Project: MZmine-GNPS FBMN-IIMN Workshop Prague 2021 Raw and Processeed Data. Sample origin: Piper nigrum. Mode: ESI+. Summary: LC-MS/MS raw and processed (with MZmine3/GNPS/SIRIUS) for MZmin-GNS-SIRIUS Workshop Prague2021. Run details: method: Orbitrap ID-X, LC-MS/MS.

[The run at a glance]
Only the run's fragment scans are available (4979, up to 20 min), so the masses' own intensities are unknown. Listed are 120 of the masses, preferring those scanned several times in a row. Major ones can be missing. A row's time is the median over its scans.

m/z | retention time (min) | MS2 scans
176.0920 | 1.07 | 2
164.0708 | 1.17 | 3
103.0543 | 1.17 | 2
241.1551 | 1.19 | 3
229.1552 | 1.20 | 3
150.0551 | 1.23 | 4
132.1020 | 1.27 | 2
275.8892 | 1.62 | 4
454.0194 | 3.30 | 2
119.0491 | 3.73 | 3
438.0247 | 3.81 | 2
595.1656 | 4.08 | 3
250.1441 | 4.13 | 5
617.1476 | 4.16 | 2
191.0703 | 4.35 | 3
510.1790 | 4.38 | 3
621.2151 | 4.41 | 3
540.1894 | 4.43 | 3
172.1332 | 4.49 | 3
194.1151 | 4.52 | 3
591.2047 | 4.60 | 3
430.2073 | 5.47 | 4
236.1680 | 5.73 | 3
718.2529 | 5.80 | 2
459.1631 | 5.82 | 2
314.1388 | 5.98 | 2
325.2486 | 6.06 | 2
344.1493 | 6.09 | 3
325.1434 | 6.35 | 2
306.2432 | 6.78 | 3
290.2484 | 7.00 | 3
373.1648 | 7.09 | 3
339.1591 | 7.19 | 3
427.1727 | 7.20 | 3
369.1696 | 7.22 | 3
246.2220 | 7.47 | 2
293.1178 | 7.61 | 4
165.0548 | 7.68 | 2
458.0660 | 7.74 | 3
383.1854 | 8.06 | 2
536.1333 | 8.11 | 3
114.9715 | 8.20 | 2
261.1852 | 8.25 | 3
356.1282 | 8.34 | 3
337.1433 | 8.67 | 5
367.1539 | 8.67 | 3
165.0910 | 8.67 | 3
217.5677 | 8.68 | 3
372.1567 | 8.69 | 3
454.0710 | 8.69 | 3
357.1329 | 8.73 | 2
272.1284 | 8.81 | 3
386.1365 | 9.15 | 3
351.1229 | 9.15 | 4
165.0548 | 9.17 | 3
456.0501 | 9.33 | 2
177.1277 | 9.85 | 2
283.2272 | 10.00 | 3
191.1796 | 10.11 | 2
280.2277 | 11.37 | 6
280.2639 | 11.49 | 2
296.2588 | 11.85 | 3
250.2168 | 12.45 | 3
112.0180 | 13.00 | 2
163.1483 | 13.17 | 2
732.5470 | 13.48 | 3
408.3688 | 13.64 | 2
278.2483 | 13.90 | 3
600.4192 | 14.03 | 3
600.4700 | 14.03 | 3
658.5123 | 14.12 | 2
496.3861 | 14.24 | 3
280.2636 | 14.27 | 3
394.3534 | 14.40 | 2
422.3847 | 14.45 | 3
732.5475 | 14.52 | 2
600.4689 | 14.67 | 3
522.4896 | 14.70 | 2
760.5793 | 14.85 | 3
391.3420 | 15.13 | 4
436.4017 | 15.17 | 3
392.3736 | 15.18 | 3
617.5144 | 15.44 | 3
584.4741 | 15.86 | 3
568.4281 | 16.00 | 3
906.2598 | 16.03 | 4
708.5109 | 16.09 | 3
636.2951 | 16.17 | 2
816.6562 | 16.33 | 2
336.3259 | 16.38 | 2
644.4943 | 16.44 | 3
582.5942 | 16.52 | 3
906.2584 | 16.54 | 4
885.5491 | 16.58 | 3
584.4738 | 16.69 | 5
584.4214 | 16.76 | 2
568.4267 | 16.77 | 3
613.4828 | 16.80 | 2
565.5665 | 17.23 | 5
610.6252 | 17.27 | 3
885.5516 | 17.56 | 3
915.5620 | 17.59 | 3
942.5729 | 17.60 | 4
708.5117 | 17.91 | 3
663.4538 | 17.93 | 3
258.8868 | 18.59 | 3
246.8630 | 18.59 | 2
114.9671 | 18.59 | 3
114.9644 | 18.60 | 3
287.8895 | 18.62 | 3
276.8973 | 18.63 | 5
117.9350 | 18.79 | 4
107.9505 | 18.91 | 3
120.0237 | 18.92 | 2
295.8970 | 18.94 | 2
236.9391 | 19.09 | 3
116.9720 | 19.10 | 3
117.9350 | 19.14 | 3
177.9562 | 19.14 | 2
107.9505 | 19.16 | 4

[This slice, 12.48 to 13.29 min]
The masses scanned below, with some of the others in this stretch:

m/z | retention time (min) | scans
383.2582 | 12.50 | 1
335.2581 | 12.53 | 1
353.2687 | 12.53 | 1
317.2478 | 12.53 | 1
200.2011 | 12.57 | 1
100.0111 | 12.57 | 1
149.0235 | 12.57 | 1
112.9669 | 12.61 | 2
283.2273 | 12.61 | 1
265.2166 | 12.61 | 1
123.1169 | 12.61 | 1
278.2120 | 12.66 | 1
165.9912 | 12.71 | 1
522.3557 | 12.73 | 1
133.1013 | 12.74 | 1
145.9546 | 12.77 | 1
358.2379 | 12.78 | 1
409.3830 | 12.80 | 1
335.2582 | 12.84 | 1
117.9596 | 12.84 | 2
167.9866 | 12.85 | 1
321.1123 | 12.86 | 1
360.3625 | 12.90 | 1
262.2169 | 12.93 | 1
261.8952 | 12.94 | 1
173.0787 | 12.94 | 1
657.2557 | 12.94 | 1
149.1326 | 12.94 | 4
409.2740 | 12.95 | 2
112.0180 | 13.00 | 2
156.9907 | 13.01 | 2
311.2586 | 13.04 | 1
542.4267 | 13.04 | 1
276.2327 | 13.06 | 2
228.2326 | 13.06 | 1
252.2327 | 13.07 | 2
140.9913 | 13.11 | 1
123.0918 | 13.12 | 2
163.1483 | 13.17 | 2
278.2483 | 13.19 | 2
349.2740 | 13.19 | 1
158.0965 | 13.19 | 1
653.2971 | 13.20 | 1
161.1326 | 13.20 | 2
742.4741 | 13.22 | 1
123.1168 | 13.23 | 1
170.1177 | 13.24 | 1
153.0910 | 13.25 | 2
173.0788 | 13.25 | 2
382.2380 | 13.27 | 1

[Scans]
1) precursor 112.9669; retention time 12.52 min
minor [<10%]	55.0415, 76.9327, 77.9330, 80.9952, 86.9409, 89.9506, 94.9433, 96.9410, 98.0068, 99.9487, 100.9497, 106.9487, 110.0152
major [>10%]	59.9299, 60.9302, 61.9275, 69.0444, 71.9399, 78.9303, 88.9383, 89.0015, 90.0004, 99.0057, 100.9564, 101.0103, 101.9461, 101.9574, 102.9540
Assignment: Reads as inorganic or metal-containing ion.

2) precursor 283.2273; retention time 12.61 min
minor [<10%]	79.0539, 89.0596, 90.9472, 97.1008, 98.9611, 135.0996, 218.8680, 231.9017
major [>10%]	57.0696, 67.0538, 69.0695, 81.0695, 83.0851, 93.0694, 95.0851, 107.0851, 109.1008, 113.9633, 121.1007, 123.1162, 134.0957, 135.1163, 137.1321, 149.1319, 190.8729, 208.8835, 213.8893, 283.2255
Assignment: The ion is C17H31O3+.
Peaks: 57.0696 C4H9+ | 67.0538 C5H7+ | 69.0695 C5H9+ | 79.0539 C6H7+ | 81.0695 C6H9+ | 83.0851 C6H11+ | 93.0694 C7H9+ | 95.0851 C7H11+ | 97.1008 C7H13+ | 107.0851 C8H11+ | 109.1008 C8H13+ | 121.1007 C9H13+ | 123.1162 C9H15+ | 135.1163 C10H15+ | 137.1321 C10H17+ | 149.1319 C11H17+ | 283.2255 C17H31O3+ (precursor)

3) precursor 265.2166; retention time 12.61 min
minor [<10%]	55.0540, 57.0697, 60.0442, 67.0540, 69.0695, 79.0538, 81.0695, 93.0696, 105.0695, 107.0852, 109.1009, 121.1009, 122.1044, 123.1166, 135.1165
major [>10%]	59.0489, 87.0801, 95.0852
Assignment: The ion is C17H29O2+.
Peaks: 59.0489 C3H7O+ | 69.0695 C5H9+ | 81.0695 C6H9+ | 87.0801 C5H11O+ | 93.0696 C7H9+ | 95.0852 C7H11+ | 107.0852 C8H11+ | 109.1009 C8H13+ | 121.1009 C9H13+ | 135.1165 C10H15+

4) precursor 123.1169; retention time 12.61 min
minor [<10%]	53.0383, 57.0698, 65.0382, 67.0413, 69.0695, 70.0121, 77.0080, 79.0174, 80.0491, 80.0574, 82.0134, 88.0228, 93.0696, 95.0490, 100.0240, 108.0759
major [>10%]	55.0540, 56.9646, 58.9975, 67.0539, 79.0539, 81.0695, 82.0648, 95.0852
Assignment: The ion is C9H15+.
Peaks: 53.0383 C4H5+ loss of C5H10 | 55.0540 C4H7+ loss of C5H8 | 57.0698 C4H9+ loss of C5H6 | 65.0382 C5H5+ loss of C4H10 | 67.0539 C5H7+ loss of C4H8 | 69.0695 C5H9+ loss of C4H6 | 79.0539 C6H7+ loss of C3H8 | 81.0695 C6H9+ loss of C3H6 | 93.0696 C7H9+ loss of C2H6 | 95.0852 C7H11+ loss of C2H4

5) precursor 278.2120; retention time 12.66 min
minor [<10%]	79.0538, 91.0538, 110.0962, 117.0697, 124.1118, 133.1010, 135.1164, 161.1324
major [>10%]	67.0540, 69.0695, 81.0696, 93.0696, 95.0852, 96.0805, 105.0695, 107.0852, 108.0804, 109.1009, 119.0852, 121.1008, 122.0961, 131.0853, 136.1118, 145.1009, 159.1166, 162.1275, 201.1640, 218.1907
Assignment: The ion is C17H28NO2+.
Peaks: 67.0540 C5H7+ | 69.0695 C5H9+ | 79.0538 C6H7+ | 81.0696 C6H9+ | 91.0538 C7H7+ | 93.0696 C7H9+ | 95.0852 C7H11+ | 96.0805 C6H10N+ | 105.0695 C8H9+ | 107.0852 C8H11+ | 108.0804 C7H10N+ | 109.1009 C8H13+ | 110.0962 C7H12N+ | 117.0697 C9H9+ | 119.0852 C9H11+ | 121.1008 C9H13+ | 122.0961 C8H12N+ | 124.1118 C8H14N+ | 131.0853 C10H11+ | 133.1010 C10H13+ | 135.1164 C10H15+ | 136.1118 C9H14N+ | 145.1009 C11H13+ | 159.1166 C12H15+ | 161.1324 C12H17+ | 162.1275 C11H16N+ | 201.1640 C15H21+ loss of C2H7NO2 | 218.1907 C15H24N+ loss of C2H4O2

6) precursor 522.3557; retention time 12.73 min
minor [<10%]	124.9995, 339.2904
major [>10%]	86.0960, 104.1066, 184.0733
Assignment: Lipid: LPC 18:1 (C26H52NO7P, [M+H]+).
Peaks: 86.0960 C5H12N+ | 104.1066 C5H14NO+ | 124.9995 C2H6O4P+ | 184.0733 C5H15NO4P+

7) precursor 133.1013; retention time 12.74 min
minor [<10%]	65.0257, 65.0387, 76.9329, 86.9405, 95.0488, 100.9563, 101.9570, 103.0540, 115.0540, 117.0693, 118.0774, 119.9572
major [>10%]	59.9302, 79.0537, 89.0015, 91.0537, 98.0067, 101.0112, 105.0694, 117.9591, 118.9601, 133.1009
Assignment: The ion is C10H13+. Much of the strong signal is not assigned to this ion.

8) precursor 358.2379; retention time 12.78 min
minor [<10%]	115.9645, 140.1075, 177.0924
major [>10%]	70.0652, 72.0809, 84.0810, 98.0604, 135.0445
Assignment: Likely formula C22H31NO3 ([M+H]+, ion C22H32NO3+). Class: Benzodioxoles.
Ranked candidates for C22H31NO3 [M+H]+: O=C(CCCCCCCCC=Cc1ccc2c(c1)OCO2)N1CCCC1 (in silico) (0.21) | other (0.79)
Peaks: 70.0652 C4H8N+ | 72.0809 C4H10N+ | 84.0810 C5H10N+ | 98.0604 C5H8NO+ | 135.0445 C8H7O2+

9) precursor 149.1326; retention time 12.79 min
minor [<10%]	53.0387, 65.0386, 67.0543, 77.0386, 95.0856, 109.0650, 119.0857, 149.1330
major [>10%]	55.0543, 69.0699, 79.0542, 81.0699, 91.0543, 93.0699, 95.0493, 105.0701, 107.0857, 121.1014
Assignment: The ion is C11H17+.
Peaks: 53.0387 C4H5+ loss of C7H12 | 55.0543 C4H7+ loss of C7H10 | 65.0386 C5H5+ loss of C6H12 | 67.0543 C5H7+ loss of C6H10 | 69.0699 C5H9+ loss of C6H8 | 77.0386 C6H5+ loss of C5H12 | 79.0542 C6H7+ loss of C5H10 | 81.0699 C6H9+ loss of C5H8 | 91.0543 C7H7+ loss of C4H10 | 93.0699 C7H9+ loss of C4H8 | 95.0856 C7H11+ loss of C4H6 | 105.0701 C8H9+ loss of C3H8 | 107.0857 C8H11+ loss of C3H6 | 121.1014 C9H13+ loss of C2H4 | 149.1330 C11H17+ (precursor)

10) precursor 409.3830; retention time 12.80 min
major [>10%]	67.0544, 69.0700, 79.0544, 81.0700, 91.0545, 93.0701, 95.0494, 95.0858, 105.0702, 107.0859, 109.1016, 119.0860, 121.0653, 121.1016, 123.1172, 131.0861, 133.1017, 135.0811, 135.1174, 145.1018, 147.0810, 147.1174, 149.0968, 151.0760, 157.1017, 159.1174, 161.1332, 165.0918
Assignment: The ion is C30H49+.
Peaks: 67.0544 C5H7+ | 69.0700 C5H9+ | 79.0544 C6H7+ | 81.0700 C6H9+ | 91.0545 C7H7+ | 93.0701 C7H9+ | 95.0858 C7H11+ | 105.0702 C8H9+ | 107.0859 C8H11+ | 109.1016 C8H13+ | 119.0860 C9H11+ | 121.1016 C9H13+ | 123.1172 C9H15+ | 131.0861 C10H11+ | 133.1017 C10H13+ | 135.1174 C10H15+ | 157.1017 C12H13+

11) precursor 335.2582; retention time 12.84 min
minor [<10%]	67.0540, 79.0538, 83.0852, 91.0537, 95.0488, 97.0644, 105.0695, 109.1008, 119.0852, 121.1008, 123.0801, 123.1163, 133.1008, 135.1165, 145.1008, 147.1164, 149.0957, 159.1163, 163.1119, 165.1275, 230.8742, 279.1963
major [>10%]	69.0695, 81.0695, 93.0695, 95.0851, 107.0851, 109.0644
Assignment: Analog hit: FA 18:3 methyl ester | [M+H]+ | delta +42.0106 | +C2H2O. Ion C21H35O3+, neutral C21H34O3. The formula is firmer than the structure.
Peaks: 67.0540 C5H7+ | 69.0695 C5H9+ | 79.0538 C6H7+ | 81.0695 C6H9+ | 83.0852 C6H11+ | 91.0537 C7H7+ | 93.0695 C7H9+ | 95.0488 C6H7O+ | 95.0851 C7H11+ | 97.0644 C6H9O+ | 105.0695 C8H9+ | 107.0851 C8H11+ | 109.0644 C7H9O+ | 109.1008 C8H13+ | 119.0852 C9H11+ | 121.1008 C9H13+ | 123.0801 C8H11O+ | 123.1163 C9H15+ | 133.1008 C10H13+ | 135.1165 C10H15+ | 145.1008 C11H13+ | 147.1164 C11H15+ | 149.0957 C10H13O+ | 159.1163 C12H15+ | 163.1119 C11H15O+ | 165.1275 C11H17O+

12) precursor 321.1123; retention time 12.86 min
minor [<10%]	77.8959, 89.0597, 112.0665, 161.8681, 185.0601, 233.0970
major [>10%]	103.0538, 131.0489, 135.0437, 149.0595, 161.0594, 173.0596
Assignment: The ion is C20H17O4+.
Peaks: 103.0538 C8H7+ | 131.0489 C9H7O+ | 135.0437 C8H7O2+ | 149.0595 C9H9O2+ | 161.0594 C10H9O2+ | 173.0596 C11H9O2+ | 185.0601 C12H9O2+

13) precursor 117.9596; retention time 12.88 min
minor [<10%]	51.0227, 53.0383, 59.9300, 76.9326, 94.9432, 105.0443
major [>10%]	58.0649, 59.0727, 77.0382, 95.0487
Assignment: No confident match or formula.

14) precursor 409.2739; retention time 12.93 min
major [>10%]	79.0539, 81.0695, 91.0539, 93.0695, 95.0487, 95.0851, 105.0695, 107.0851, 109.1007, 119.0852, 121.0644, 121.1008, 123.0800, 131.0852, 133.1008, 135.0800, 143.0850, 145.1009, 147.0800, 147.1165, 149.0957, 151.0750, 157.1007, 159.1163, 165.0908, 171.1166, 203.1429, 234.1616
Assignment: Likely formula C27H36O3 ([M+H]+, ion C27H37O3+).
Ranked candidates for C27H36O3 [M+H]+: Apo-10'-violaxanthal, CC(C=CC=O)=CC=CC=C(C)C=CC=C(C)C=CC12OC1(C)CC(O)CC2(C)C (0.23) | CC(C=CC=O)=CC=CC=C(C)C=CC=C(C)C1C=C2C(C)(C)CC(O)CC2(C)O1 (in silico) (0.05) | CC(=O)CCCC(C)(C)C(=O)C=CC(C)=CC=CC(C)=CC=CC=C(C)C=CC=O (0.03) | other (0.69)
Peaks: 79.0539 C6H7+ | 81.0695 C6H9+ | 91.0539 C7H7+ | 93.0695 C7H9+ | 95.0487 C6H7O+ | 95.0851 C7H11+ | 105.0695 C8H9+ | 107.0851 C8H11+ | 109.1007 C8H13+ | 119.0852 C9H11+ | 121.0644 C8H9O+ | 121.1008 C9H13+ | 123.0800 C8H11O+ | 131.0852 C10H11+ | 133.1008 C10H13+ | 135.0800 C9H11O+ | 143.0850 C11H11+ | 145.1009 C11H13+ | 147.0800 C10H11O+ | 147.1165 C11H15+ | 149.0957 C10H13O+ | 151.0750 C9H11O2+ | 157.1007 C12H13+ | 159.1163 C12H15+ | 165.0908 C10H13O2+ | 171.1166 C13H15+ | 203.1429 C14H19O+ | 234.1616 C15H22O2+•

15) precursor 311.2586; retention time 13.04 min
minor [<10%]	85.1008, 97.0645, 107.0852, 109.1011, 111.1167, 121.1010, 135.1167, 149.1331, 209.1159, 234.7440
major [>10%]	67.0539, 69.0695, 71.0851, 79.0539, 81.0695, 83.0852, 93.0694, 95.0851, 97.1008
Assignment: The ion is C19H35O3+. Class: Glycerolipids.
Peaks: 67.0539 C5H7+ | 69.0695 C5H9+ | 71.0851 C5H11+ | 79.0539 C6H7+ | 81.0695 C6H9+ | 83.0852 C6H11+ | 93.0694 C7H9+ | 95.0851 C7H11+ | 97.0645 C6H9O+ | 97.1008 C7H13+ | 107.0852 C8H11+ | 109.1011 C8H13+ | 121.1010 C9H13+ | 135.1167 C10H15+

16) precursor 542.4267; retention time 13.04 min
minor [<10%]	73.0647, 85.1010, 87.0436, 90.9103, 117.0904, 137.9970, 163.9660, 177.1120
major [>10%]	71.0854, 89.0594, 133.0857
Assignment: Likely formula C27H56O9 ([M+NH4]+, ion C27H60NO9+). Class: Organooxygen compounds.
Ranked candidates for C27H56O9 [M+NH4]+: CCCCCCCCCCCOCCOCCOCCOCCOCCOCCOCCOCCO (0.18) | CCCCCCCCCC(C)OCCOCCOCCOCCOCCOCCOCCOCCO (in silico) (0.10) | CCCCCCCCC(CC)OCCOCCOCCOCCOCCOCCOCCOCCO (in silico) (0.04) | other (0.68)
Peaks: 71.0854 C5H11+ | 73.0647 C4H9O+ | 85.1010 C6H13+ | 87.0436 C4H7O2+ | 89.0594 C4H9O2+ | 133.0857 C6H13O3+ | 177.1120 C8H17O4+

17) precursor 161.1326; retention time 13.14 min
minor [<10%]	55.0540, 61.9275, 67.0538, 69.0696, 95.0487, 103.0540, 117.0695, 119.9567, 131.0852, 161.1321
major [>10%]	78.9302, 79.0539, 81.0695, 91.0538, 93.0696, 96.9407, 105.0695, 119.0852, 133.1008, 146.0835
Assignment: The ion is C12H17+.
Peaks: 55.0540 C4H7+ | 69.0696 C5H9+ loss of C7H8 | 79.0539 C6H7+ loss of C6H10 | 81.0695 C6H9+ loss of C6H8 | 91.0538 C7H7+ loss of C5H10 | 93.0696 C7H9+ loss of C5H8 | 103.0540 C8H7+ loss of C4H10 | 105.0695 C8H9+ loss of C4H8 | 117.0695 C9H9+ loss of C3H8 | 119.0852 C9H11+ loss of C3H6 | 131.0852 C10H11+ loss of C2H6 | 133.1008 C10H13+ loss of C2H4 | 161.1321 C12H17+ (precursor)

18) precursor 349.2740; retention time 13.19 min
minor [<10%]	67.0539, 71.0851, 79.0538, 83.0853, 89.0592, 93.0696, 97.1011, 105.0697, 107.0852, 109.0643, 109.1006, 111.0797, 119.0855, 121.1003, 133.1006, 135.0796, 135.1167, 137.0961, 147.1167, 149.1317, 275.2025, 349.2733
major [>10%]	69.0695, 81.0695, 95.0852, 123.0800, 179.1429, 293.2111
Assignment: The ion is C22H37O3+.
Ranked candidates for C22H36O3 [M+H]+: 12,15-Epoxy-13,14-dimethyleicosa-10,12,14-trienoic acid, CCCCCc1oc(C=CCCCCCCCCC(=O)O)c(C)c1C (0.42) | other (0.58)
Peaks: 67.0539 C5H7+ | 69.0695 C5H9+ | 81.0695 C6H9+ | 83.0853 C6H11+ | 93.0696 C7H9+ | 95.0852 C7H11+ | 105.0697 C8H9+ | 107.0852 C8H11+ | 109.0643 C7H9O+ | 109.1006 C8H13+ | 111.0797 C7H11O+ | 119.0855 C9H11+ | 121.1003 C9H13+ | 123.0800 C8H11O+ | 133.1006 C10H13+ | 135.1167 C10H15+ | 137.0961 C9H13O+ | 147.1167 C11H15+ | 179.1429 C12H19O+ | 293.2111 C18H29O3+ loss of C4H8 | 349.2733 C22H37O3+ (precursor)

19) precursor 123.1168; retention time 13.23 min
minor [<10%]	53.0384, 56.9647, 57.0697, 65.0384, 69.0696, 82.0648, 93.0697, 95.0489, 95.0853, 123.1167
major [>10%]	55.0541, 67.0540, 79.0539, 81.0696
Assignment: The ion is C9H15+.
Peaks: 53.0384 C4H5+ loss of C5H10 | 55.0541 C4H7+ loss of C5H8 | 67.0540 C5H7+ loss of C4H8 | 79.0539 C6H7+ loss of C3H8 | 81.0696 C6H9+ loss of C3H6 | 95.0853 C7H11+ loss of C2H4 | 123.1167 C9H15+ (precursor)

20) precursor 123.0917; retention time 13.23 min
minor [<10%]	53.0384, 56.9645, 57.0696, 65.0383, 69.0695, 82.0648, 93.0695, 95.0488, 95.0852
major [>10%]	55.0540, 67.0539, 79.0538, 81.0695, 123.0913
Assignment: Likely formula C7H10N2 ([M+H]+, ion C7H11N2+).
Ranked candidates for C7H10N2 [M+H]+: 2,3,5-Trimethylpyrazine, Cc1cnc(C)c(C)n1 (0.18) | 2,4,6-trimethylpyrimidine, Cc1cc(C)nc(C)n1 (0.04) | other (0.78)
Peaks: 53.0384 C4H5+ loss of C3H6N2 | 55.0540 C4H7+ loss of C3H4N2 | 67.0539 C5H7+ loss of C2H4N2 | 69.0695 C5H9+ loss of C2H2N2 | 79.0538 C6H7+ loss of CH4N2 | 81.0695 C6H9+ loss of CH2N2 | 123.0913 C7H11N2+ (precursor)

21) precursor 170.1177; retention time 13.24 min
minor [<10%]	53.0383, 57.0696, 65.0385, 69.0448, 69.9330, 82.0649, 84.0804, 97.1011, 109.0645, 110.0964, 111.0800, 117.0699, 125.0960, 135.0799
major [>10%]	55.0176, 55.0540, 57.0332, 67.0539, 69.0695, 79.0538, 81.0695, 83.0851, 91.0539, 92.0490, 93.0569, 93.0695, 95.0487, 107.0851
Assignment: The ion is C9H16NO2+.
Ranked candidates for C9H15NO2 [M+H]+: azecane-2,10-dione, O=C1CCCCCCCC(=O)N1 (0.10) | other (0.90)
Peaks: 53.0383 C4H5+ | 55.0176 C3H3O+ | 55.0540 C4H7+ | 57.0332 C3H5O+ | 57.0696 C4H9+ | 65.0385 C5H5+ | 67.0539 C5H7+ | 69.0695 C5H9+ | 79.0538 C6H7+ loss of C3H9NO2 | 81.0695 C6H9+ loss of C3H7NO2 | 82.0649 C5H8N+ loss of C4H8O2 | 83.0851 C6H11+ loss of C3H5NO2 | 84.0804 C5H10N+ loss of C4H6O2 | 91.0539 C7H7+ | 92.0490 C6H6N+ | 93.0569 C6H7N+• | 93.0695 C7H9+ loss of C2H7NO2 | 95.0487 C6H7O+ loss of C3H9NO | 97.1011 C7H13+ loss of C2H3NO2 | 107.0851 C8H11+ loss of CH5NO2 | 109.0645 C7H9O+ loss of C2H7NO | 110.0964 C7H12N+ loss of C2H4O2 | 111.0800 C7H11O+ loss of C2H5NO | 117.0699 C9H9+ loss of 2 H2O + NH3 | 125.0960 C8H13O+ loss of CH3NO | 135.0799 C9H11O+ loss of H2O + NH3

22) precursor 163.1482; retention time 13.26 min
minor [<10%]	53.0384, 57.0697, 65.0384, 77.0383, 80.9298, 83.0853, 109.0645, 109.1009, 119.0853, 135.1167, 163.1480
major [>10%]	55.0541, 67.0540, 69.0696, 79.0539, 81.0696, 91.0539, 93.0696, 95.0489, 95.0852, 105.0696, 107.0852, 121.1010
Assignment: The ion is C12H19+.
Peaks: 55.0541 C4H7+ | 67.0540 C5H7+ loss of C7H12 | 69.0696 C5H9+ loss of C7H10 | 77.0383 C6H5+ loss of C6H14 | 79.0539 C6H7+ loss of C6H12 | 81.0696 C6H9+ loss of C6H10 | 83.0853 C6H11+ loss of C6H8 | 91.0539 C7H7+ loss of C5H12 | 93.0696 C7H9+ loss of C5H10 | 95.0852 C7H11+ loss of C5H8 | 105.0696 C8H9+ loss of C4H10 | 107.0852 C8H11+ loss of C4H8 | 109.1009 C8H13+ loss of C4H6 | 121.1010 C9H13+ loss of C3H6 | 135.1167 C10H15+ loss of C2H4 | 163.1480 C12H19+ (precursor)

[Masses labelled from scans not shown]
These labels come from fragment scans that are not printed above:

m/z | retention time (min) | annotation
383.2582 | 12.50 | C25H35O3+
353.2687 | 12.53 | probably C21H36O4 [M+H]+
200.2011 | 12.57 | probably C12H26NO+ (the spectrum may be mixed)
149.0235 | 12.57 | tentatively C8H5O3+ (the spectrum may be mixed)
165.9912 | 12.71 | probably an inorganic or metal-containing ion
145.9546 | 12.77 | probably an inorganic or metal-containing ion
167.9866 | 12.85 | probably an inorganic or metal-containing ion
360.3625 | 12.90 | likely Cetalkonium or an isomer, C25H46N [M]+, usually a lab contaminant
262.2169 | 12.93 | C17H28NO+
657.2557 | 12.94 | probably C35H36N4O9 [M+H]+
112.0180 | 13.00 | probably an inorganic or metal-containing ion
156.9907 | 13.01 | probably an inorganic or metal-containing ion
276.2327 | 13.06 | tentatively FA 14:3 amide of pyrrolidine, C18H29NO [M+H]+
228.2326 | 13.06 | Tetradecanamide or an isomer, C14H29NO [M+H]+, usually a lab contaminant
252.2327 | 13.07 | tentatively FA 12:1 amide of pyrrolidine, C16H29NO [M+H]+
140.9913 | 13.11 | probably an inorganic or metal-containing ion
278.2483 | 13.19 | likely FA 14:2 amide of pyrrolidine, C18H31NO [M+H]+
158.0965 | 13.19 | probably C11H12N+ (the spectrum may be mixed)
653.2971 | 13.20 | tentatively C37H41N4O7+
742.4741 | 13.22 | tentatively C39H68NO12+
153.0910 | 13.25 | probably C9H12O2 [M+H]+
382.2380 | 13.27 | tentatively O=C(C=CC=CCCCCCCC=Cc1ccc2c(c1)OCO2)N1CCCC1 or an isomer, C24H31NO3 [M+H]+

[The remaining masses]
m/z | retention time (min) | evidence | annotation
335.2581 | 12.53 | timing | probably [M+H-H2O]+ of the molecule that gives 353.2687 (C21H36O4)
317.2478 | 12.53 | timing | probably [M+H-2H2O]+ of the molecule that gives 353.2687 (C21H36O4)
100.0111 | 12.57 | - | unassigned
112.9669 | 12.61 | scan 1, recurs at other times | probably an inorganic or metal-containing ion (perhaps background, or a peak's tail)
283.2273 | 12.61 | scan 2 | C17H31O3+
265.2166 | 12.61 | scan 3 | C17H29O2+
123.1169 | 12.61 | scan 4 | C9H15+
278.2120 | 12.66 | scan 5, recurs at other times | C17H28NO2+ (perhaps background, or a peak's tail)
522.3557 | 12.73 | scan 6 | LPC 18:1, C26H52NO7P [M+H]+
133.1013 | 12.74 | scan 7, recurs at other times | probably C10H13+ (the spectrum may be mixed) (perhaps background, or a peak's tail)
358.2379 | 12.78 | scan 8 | probably C22H31NO3 [M+H]+
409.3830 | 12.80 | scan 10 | C30H49+
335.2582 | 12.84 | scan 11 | probably C21H34O3 [M+H]+
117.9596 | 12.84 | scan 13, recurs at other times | unassigned (perhaps background, or a peak's tail)
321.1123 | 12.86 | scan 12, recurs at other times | C20H17O4+ (perhaps background, or a peak's tail)
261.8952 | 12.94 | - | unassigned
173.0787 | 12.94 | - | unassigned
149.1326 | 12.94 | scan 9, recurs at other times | C11H17+ (perhaps background, or a peak's tail)
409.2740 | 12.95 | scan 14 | probably C27H36O3 [M+H]+
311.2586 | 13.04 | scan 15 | C19H35O3+
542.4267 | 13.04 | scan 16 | probably C27H56O9 [M+NH4]+
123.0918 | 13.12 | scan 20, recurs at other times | probably C7H10N2 [M+H]+ (perhaps background, or a peak's tail)
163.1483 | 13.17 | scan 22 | C12H19+
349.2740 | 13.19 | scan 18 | C22H37O3+
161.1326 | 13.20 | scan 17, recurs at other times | C12H17+ (perhaps background, or a peak's tail)
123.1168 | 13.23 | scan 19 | C9H15+
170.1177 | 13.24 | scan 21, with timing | probably [M+NH4]+ of the molecule that gives 153.0910 (C9H12O2)
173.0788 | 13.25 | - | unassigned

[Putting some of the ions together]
- At 12.53 min, 3 masses probably come from one molecule, C21H36O4: 353.2687 [M+H]+, 335.2581 [M+H-H2O]+ and 317.2478 [M+H-2H2O]+.
- At 13.25 min, 2 masses probably come from one molecule, C9H12O2: 153.0910 [M+H]+ and 170.1177 [M+NH4]+.